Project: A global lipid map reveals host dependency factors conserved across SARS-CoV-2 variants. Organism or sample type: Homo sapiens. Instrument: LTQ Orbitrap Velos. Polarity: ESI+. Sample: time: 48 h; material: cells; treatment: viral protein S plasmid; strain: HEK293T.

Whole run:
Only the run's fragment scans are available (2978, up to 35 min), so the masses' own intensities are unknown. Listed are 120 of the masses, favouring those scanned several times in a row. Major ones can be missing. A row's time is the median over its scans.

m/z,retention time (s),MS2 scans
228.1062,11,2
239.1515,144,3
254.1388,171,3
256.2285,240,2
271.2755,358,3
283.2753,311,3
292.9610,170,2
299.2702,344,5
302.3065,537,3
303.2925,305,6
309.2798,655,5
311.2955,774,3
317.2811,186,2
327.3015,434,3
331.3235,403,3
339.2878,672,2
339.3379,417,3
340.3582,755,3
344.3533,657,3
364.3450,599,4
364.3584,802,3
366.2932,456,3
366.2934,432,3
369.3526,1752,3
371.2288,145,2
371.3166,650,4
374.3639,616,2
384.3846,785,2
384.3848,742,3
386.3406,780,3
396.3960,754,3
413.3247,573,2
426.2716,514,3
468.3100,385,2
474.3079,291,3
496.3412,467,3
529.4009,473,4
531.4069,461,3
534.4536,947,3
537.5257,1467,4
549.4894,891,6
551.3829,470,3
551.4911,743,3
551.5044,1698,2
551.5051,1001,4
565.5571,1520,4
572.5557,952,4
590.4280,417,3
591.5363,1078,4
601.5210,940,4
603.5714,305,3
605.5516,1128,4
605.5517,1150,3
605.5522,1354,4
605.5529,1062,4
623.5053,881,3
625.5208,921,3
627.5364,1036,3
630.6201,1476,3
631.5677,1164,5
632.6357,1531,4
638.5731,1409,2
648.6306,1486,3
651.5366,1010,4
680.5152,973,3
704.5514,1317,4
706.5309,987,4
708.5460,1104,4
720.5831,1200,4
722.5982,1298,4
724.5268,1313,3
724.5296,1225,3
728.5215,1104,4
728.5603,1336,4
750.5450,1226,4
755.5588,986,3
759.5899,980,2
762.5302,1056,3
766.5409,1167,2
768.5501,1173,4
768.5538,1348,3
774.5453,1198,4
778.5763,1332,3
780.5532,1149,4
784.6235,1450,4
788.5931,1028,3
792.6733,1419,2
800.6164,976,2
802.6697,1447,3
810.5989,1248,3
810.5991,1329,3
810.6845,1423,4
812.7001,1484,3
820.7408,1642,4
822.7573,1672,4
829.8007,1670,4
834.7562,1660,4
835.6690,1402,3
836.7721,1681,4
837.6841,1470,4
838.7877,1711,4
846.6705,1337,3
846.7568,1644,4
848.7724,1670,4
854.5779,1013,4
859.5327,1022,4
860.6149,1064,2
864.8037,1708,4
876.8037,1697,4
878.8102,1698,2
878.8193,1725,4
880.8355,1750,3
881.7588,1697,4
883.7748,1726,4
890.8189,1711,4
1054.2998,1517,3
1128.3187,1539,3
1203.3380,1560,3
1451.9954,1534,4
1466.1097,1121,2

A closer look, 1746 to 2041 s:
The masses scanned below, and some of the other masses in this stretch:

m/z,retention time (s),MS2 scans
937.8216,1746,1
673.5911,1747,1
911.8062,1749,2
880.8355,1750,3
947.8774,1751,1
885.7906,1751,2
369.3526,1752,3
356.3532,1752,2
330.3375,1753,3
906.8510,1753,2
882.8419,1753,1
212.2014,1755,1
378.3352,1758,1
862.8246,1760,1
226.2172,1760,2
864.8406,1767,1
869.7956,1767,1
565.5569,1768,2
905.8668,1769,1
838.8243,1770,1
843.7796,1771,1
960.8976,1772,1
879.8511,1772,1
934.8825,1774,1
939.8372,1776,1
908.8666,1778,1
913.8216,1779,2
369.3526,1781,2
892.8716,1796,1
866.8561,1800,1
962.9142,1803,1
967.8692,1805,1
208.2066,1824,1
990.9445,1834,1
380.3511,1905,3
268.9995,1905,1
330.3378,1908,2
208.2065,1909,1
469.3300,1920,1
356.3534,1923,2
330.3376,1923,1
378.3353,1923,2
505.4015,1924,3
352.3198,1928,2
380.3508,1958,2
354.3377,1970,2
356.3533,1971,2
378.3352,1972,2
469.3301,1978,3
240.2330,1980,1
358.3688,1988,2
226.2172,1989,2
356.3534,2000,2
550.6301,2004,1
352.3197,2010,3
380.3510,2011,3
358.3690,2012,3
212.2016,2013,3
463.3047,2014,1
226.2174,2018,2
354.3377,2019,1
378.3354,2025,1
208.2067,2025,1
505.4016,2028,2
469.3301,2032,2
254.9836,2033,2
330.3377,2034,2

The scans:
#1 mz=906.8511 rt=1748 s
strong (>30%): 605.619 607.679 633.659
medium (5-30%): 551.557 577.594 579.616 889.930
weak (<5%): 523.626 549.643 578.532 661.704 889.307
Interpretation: Best ion formula, uncertain: C57H112NO6+. A better scan would help confirm this.

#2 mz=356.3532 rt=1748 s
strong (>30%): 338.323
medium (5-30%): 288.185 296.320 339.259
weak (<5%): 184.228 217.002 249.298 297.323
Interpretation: Composition C22H46NO2+; not identified further. Some main peaks are unassigned, so the spectrum may be mixed.

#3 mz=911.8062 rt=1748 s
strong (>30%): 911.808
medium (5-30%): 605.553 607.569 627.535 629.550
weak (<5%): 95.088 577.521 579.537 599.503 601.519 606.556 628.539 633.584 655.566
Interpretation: C57H108NaO6+; most likely C57H108O6 as [M+Na]+. No structure assigned. Class: Glycerolipids.
Assigned peaks: m/z 577.521 C37H69O4+ | m/z 579.537 C37H71O4+ | m/z 599.503 C37H68NaO4+ | m/z 605.553 C39H73O4+ | m/z 607.569 C39H75O4+ | m/z 627.535 C39H72NaO4+ | m/z 633.584 C41H77O4+ | m/z 655.566 C41H76NaO4+ | m/z 911.808 C57H108NaO6+ precursor

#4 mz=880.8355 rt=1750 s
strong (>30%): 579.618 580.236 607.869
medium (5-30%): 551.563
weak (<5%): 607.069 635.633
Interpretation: Best ion formula, uncertain: C55H110NO6+. A better scan would help confirm this. Some main peaks are unassigned, so the spectrum may be mixed.

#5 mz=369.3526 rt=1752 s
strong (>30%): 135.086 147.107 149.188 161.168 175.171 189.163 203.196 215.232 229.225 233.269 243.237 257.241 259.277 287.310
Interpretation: Composition C27H45+; not identified further. A better scan would help confirm this. Some main peaks are unassigned, so the spectrum may be mixed.

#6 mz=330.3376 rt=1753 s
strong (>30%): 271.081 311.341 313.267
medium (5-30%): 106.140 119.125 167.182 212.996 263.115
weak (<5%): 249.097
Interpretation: Best ion formula, uncertain: C20H44NO2+. Some main peaks are unassigned, so the spectrum may be mixed.

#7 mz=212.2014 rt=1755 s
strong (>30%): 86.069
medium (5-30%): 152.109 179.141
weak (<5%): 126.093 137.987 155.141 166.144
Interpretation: Best ion formula, uncertain: C13H26NO+. Some main peaks are unassigned, so the spectrum may be mixed.

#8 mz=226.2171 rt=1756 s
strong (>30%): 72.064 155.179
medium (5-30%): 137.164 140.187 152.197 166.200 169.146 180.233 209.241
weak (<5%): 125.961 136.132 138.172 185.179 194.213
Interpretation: Best ion formula, uncertain: C14H28NO+. A better scan would help confirm this. Some main peaks are unassigned, so the spectrum may be mixed.

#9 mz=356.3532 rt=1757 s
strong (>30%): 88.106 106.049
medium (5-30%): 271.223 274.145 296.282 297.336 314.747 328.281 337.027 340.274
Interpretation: Best ion formula, uncertain: C22H46NO2+. Some main peaks are unassigned, so the spectrum may be mixed.

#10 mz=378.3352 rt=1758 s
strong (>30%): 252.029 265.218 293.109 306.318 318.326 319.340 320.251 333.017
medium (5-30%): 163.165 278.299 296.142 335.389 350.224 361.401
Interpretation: Composition C22H45NNaO2+; not identified further. This ion alone may not settle the call. Some main peaks are unassigned, so the spectrum may be mixed.

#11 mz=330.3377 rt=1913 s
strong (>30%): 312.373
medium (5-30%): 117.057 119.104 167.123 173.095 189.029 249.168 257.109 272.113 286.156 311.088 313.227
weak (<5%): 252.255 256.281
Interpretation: Best ion formula, uncertain: C20H44NO2+. Some main peaks are unassigned, so the spectrum may be mixed.

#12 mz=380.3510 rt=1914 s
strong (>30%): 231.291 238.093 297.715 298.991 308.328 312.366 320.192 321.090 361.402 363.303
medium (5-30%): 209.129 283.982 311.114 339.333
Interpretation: Best ion formula, uncertain: C22H47NNaO2+. This ion alone may not settle the call.

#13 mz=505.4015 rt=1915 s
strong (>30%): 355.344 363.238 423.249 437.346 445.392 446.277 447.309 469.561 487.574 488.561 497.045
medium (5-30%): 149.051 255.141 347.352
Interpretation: Best ion formula, uncertain: C30H53N2O4+. A better scan would help confirm this. Some main peaks are unassigned, so the spectrum may be mixed.

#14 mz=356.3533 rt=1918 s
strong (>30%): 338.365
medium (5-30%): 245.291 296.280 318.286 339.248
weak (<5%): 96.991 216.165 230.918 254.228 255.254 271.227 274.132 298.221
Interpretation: Composition C22H46NO2+; not identified further. A better scan would help confirm this. Some main peaks are unassigned, so the spectrum may be mixed.

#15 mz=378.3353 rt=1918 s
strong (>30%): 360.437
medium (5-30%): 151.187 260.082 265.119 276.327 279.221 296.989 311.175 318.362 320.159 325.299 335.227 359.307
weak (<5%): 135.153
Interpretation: Composition C22H45NNaO2+; not identified further. This ion alone may not settle the call. Some main peaks are unassigned, so the spectrum may be mixed.

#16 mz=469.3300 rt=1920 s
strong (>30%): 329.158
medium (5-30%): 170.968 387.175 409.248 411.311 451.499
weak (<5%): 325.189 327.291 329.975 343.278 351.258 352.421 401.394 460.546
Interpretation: Best ion formula, uncertain: C28H46NaO4+. A better scan would help confirm this. Some main peaks are unassigned, so the spectrum may be mixed.

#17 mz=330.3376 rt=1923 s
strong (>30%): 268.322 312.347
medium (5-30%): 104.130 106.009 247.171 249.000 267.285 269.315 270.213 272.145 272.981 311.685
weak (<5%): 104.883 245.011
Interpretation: Best ion formula, uncertain: C20H44NO2+. Some main peaks are unassigned, so the spectrum may be mixed.

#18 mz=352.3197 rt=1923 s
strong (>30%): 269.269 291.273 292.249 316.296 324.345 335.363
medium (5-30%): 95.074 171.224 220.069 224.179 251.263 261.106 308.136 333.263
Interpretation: Best ion formula, uncertain: C20H43NNaO2+. This ion alone may not settle the call. Some main peaks are unassigned, so the spectrum may be mixed.

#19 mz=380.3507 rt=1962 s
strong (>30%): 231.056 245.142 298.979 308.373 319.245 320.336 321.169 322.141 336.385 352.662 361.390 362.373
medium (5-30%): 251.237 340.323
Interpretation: Best ion formula, uncertain: C22H47NNaO2+. This ion alone may not settle the call. Some main peaks are unassigned, so the spectrum may be mixed.

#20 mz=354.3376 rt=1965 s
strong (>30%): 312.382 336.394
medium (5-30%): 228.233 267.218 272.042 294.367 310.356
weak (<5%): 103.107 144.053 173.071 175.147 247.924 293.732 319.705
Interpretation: Best ion formula, uncertain: C22H44NO2+. Some main peaks are unassigned, so the spectrum may be mixed.

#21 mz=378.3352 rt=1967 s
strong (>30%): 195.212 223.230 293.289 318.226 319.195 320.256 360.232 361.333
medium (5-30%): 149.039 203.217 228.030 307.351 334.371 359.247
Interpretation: Best ion formula, uncertain: C22H45NNaO2+. This ion alone may not settle the call. Some main peaks are unassigned, so the spectrum may be mixed.

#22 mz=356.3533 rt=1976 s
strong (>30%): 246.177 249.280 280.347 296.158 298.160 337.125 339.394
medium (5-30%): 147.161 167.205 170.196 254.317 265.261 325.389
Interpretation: Composition C22H46NO2+; not identified further. Some main peaks are unassigned, so the spectrum may be mixed.

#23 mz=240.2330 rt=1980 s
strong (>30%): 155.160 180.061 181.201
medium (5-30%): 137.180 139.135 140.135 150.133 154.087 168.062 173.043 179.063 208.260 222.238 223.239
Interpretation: Best ion formula, uncertain: C15H30NO+. A better scan would help confirm this. Some main peaks are unassigned, so the spectrum may be mixed.

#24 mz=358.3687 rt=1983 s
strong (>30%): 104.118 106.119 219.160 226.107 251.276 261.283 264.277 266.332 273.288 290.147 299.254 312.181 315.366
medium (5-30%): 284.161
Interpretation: Best ion formula, uncertain: C22H48NO2+.

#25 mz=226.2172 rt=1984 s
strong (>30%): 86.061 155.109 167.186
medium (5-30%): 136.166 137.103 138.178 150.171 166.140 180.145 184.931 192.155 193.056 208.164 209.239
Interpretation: Best ion formula, uncertain: C14H28NO+. Some main peaks are unassigned, so the spectrum may be mixed.

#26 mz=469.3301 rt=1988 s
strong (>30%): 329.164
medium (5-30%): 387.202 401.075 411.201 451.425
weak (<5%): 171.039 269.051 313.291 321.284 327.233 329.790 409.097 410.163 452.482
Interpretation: Best ion formula, uncertain: C28H46NaO4+. A better scan would help confirm this. Some main peaks are unassigned, so the spectrum may be mixed.

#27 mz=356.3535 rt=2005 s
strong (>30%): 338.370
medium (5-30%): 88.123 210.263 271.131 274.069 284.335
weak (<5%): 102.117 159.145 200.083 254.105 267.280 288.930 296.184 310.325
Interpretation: Best ion formula, uncertain: C22H46NO2+. Some main peaks are unassigned, so the spectrum may be mixed.

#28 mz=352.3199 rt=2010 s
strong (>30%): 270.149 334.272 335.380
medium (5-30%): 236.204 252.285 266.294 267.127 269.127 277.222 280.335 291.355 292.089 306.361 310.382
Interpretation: Best ion formula, uncertain: C20H43NNaO2+. This ion alone may not settle the call. Some main peaks are unassigned, so the spectrum may be mixed.

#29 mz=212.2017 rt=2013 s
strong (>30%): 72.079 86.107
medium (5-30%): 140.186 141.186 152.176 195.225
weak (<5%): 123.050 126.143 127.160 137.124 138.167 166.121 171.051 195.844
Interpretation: Best ion formula, uncertain: C13H26NO+. A better scan would help confirm this. Some main peaks are unassigned, so the spectrum may be mixed.

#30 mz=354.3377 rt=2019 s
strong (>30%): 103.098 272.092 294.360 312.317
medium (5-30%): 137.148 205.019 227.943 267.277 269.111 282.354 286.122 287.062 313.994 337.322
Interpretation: Best ion formula, uncertain: C22H44NO2+. Some main peaks are unassigned, so the spectrum may be mixed.

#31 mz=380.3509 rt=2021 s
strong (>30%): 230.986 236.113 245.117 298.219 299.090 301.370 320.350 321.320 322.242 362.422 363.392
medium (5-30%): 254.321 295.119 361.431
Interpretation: Composition C22H47NNaO2+; not identified further. This ion alone may not settle the call. Some main peaks are unassigned, so the spectrum may be mixed.

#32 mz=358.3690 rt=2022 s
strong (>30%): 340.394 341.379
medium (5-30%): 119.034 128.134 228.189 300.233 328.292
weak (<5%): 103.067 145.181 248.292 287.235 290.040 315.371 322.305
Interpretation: Best ion formula, uncertain: C22H48NO2+.

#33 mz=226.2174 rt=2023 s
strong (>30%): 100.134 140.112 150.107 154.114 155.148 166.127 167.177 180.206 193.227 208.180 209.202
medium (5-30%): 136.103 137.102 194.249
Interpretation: Best ion formula, uncertain: C14H28NO+. A better scan would help confirm this. Some main peaks are unassigned, so the spectrum may be mixed.

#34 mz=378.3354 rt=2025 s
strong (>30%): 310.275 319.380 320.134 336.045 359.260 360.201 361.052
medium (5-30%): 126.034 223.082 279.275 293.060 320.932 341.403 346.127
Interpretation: Composition C22H45NNaO2+; not identified further. This ion alone may not settle the call. Some main peaks are unassigned, so the spectrum may be mixed.

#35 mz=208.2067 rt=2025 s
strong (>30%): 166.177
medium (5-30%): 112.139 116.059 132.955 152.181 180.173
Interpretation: Best ion formula, uncertain: C14H26N+. Some main peaks are unassigned, so the spectrum may be mixed.

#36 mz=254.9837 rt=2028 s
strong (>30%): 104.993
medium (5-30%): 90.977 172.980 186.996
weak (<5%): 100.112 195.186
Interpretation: Probably not a sample metabolite as such: salt cluster ion, C5H7O6Na4+.

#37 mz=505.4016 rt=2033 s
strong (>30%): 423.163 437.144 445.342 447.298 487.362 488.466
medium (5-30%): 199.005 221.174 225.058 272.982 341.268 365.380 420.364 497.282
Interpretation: Best ion formula, uncertain: C30H53N2O4+. A better scan would help confirm this. Some main peaks are unassigned, so the spectrum may be mixed.

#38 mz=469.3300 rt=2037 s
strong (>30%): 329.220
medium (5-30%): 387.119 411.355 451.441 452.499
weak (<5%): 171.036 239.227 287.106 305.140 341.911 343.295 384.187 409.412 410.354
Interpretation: Best ion formula, uncertain: C28H46NaO4+. A better scan would help confirm this. Some main peaks are unassigned, so the spectrum may be mixed.

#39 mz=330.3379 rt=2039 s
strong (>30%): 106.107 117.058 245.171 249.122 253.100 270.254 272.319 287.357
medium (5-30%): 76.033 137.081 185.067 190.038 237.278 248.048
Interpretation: Best ion formula, uncertain: C20H44NO2+. Some main peaks are unassigned, so the spectrum may be mixed.

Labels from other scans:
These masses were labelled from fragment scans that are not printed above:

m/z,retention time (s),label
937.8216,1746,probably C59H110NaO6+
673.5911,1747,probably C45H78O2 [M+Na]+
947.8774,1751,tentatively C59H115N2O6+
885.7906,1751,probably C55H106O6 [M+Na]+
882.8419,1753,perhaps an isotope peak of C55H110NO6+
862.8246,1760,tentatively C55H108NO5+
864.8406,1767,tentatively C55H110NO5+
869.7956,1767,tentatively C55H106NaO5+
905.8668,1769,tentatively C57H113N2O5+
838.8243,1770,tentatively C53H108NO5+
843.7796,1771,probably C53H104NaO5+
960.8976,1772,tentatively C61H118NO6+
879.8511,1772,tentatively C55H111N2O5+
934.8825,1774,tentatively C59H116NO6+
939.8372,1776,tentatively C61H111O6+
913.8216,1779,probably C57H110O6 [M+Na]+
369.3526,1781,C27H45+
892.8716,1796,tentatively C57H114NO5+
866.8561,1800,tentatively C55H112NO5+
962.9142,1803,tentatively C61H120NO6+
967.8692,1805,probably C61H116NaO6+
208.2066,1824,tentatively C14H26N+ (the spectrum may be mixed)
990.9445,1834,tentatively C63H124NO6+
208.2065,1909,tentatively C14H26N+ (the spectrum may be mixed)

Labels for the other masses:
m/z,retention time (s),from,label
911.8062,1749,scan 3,probably C57H108O6 [M+Na]+
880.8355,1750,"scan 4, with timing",probably [M+NH4]+ of the molecule that gives 885.7906 (C55H106O6)
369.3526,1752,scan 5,probably C27H45+ (the spectrum may be mixed)
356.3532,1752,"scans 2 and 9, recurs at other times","probably C22H46NO2+ (the spectrum may be mixed) (perhaps background, or a peak's tail)"
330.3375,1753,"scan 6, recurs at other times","tentatively C20H44NO2+ (the spectrum may be mixed) (perhaps background, or a peak's tail)"
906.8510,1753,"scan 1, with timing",probably [M+NH4]+ of the molecule that gives 911.8062 (C57H108O6)
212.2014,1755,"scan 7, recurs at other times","tentatively C13H26NO+ (the spectrum may be mixed) (perhaps background, or a peak's tail)"
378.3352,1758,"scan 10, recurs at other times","probably C22H45NNaO2+ (the spectrum may be mixed) (perhaps background, or a peak's tail)"
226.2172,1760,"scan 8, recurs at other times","tentatively C14H28NO+ (the spectrum may be mixed) (perhaps background, or a peak's tail)"
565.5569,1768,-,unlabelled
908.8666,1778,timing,probably [M+NH4]+ of the molecule that gives 913.8216 (C57H110O6)
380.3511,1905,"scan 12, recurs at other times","tentatively C22H47NNaO2+ (perhaps background, or a peak's tail)"
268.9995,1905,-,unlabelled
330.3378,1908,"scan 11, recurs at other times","tentatively C20H44NO2+ (the spectrum may be mixed) (perhaps background, or a peak's tail)"
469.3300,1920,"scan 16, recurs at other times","tentatively C28H46NaO4+ (the spectrum may be mixed) (perhaps background, or a peak's tail)"
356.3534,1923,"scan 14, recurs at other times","probably C22H46NO2+ (the spectrum may be mixed) (perhaps background, or a peak's tail)"
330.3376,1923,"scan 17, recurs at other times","tentatively C20H44NO2+ (the spectrum may be mixed) (perhaps background, or a peak's tail)"
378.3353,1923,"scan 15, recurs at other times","probably C22H45NNaO2+ (the spectrum may be mixed) (perhaps background, or a peak's tail)"
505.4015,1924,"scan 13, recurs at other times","tentatively C30H53N2O4+ (the spectrum may be mixed) (perhaps background, or a peak's tail)"
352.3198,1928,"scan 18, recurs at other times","tentatively C20H43NNaO2+ (the spectrum may be mixed) (perhaps background, or a peak's tail)"
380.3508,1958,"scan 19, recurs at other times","tentatively C22H47NNaO2+ (the spectrum may be mixed) (perhaps background, or a peak's tail)"
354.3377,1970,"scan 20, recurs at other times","tentatively C22H44NO2+ (the spectrum may be mixed) (perhaps background, or a peak's tail)"
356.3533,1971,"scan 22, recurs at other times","probably C22H46NO2+ (the spectrum may be mixed) (perhaps background, or a peak's tail)"
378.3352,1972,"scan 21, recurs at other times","tentatively C22H45NNaO2+ (the spectrum may be mixed) (perhaps background, or a peak's tail)"
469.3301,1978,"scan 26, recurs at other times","tentatively C28H46NaO4+ (the spectrum may be mixed) (perhaps background, or a peak's tail)"
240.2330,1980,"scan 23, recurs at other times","tentatively C15H30NO+ (the spectrum may be mixed) (perhaps background, or a peak's tail)"
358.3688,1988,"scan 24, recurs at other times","tentatively C22H48NO2+ (perhaps background, or a peak's tail)"
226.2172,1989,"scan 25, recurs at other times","tentatively C14H28NO+ (the spectrum may be mixed) (perhaps background, or a peak's tail)"
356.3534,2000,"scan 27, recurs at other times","tentatively C22H46NO2+ (the spectrum may be mixed) (perhaps background, or a peak's tail)"
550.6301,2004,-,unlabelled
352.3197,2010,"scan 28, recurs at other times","tentatively C20H43NNaO2+ (the spectrum may be mixed) (perhaps background, or a peak's tail)"
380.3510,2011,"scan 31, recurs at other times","probably C22H47NNaO2+ (the spectrum may be mixed) (perhaps background, or a peak's tail)"
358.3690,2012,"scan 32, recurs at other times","tentatively C22H48NO2+ (perhaps background, or a peak's tail)"
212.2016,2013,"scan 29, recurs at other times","tentatively C13H26NO+ (the spectrum may be mixed) (perhaps background, or a peak's tail)"
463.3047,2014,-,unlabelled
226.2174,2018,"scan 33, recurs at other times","tentatively C14H28NO+ (the spectrum may be mixed) (perhaps background, or a peak's tail)"
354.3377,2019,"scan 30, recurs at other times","tentatively C22H44NO2+ (the spectrum may be mixed) (perhaps background, or a peak's tail)"
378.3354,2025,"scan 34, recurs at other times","probably C22H45NNaO2+ (the spectrum may be mixed) (perhaps background, or a peak's tail)"
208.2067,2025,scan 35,tentatively C14H26N+ (the spectrum may be mixed)
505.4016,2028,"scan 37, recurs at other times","tentatively C30H53N2O4+ (the spectrum may be mixed) (perhaps background, or a peak's tail)"
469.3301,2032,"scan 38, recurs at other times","tentatively C28H46NaO4+ (the spectrum may be mixed) (perhaps background, or a peak's tail)"
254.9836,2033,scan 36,probably a salt cluster ion
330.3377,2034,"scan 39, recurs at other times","tentatively C20H44NO2+ (the spectrum may be mixed) (perhaps background, or a peak's tail)"

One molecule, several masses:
- At 1749 s, 2 masses probably come from one molecule, C57H108O6: 911.8062 [M+Na]+ and 906.8510 [M+NH4]+.
- At 1751 s, 2 masses probably come from one molecule, C55H106O6: 885.7906 [M+Na]+ and 880.8355 [M+NH4]+.
- At 1779 s, 2 masses probably come from one molecule, C57H110O6: 913.8216 [M+Na]+ and 908.8666 [M+NH4]+.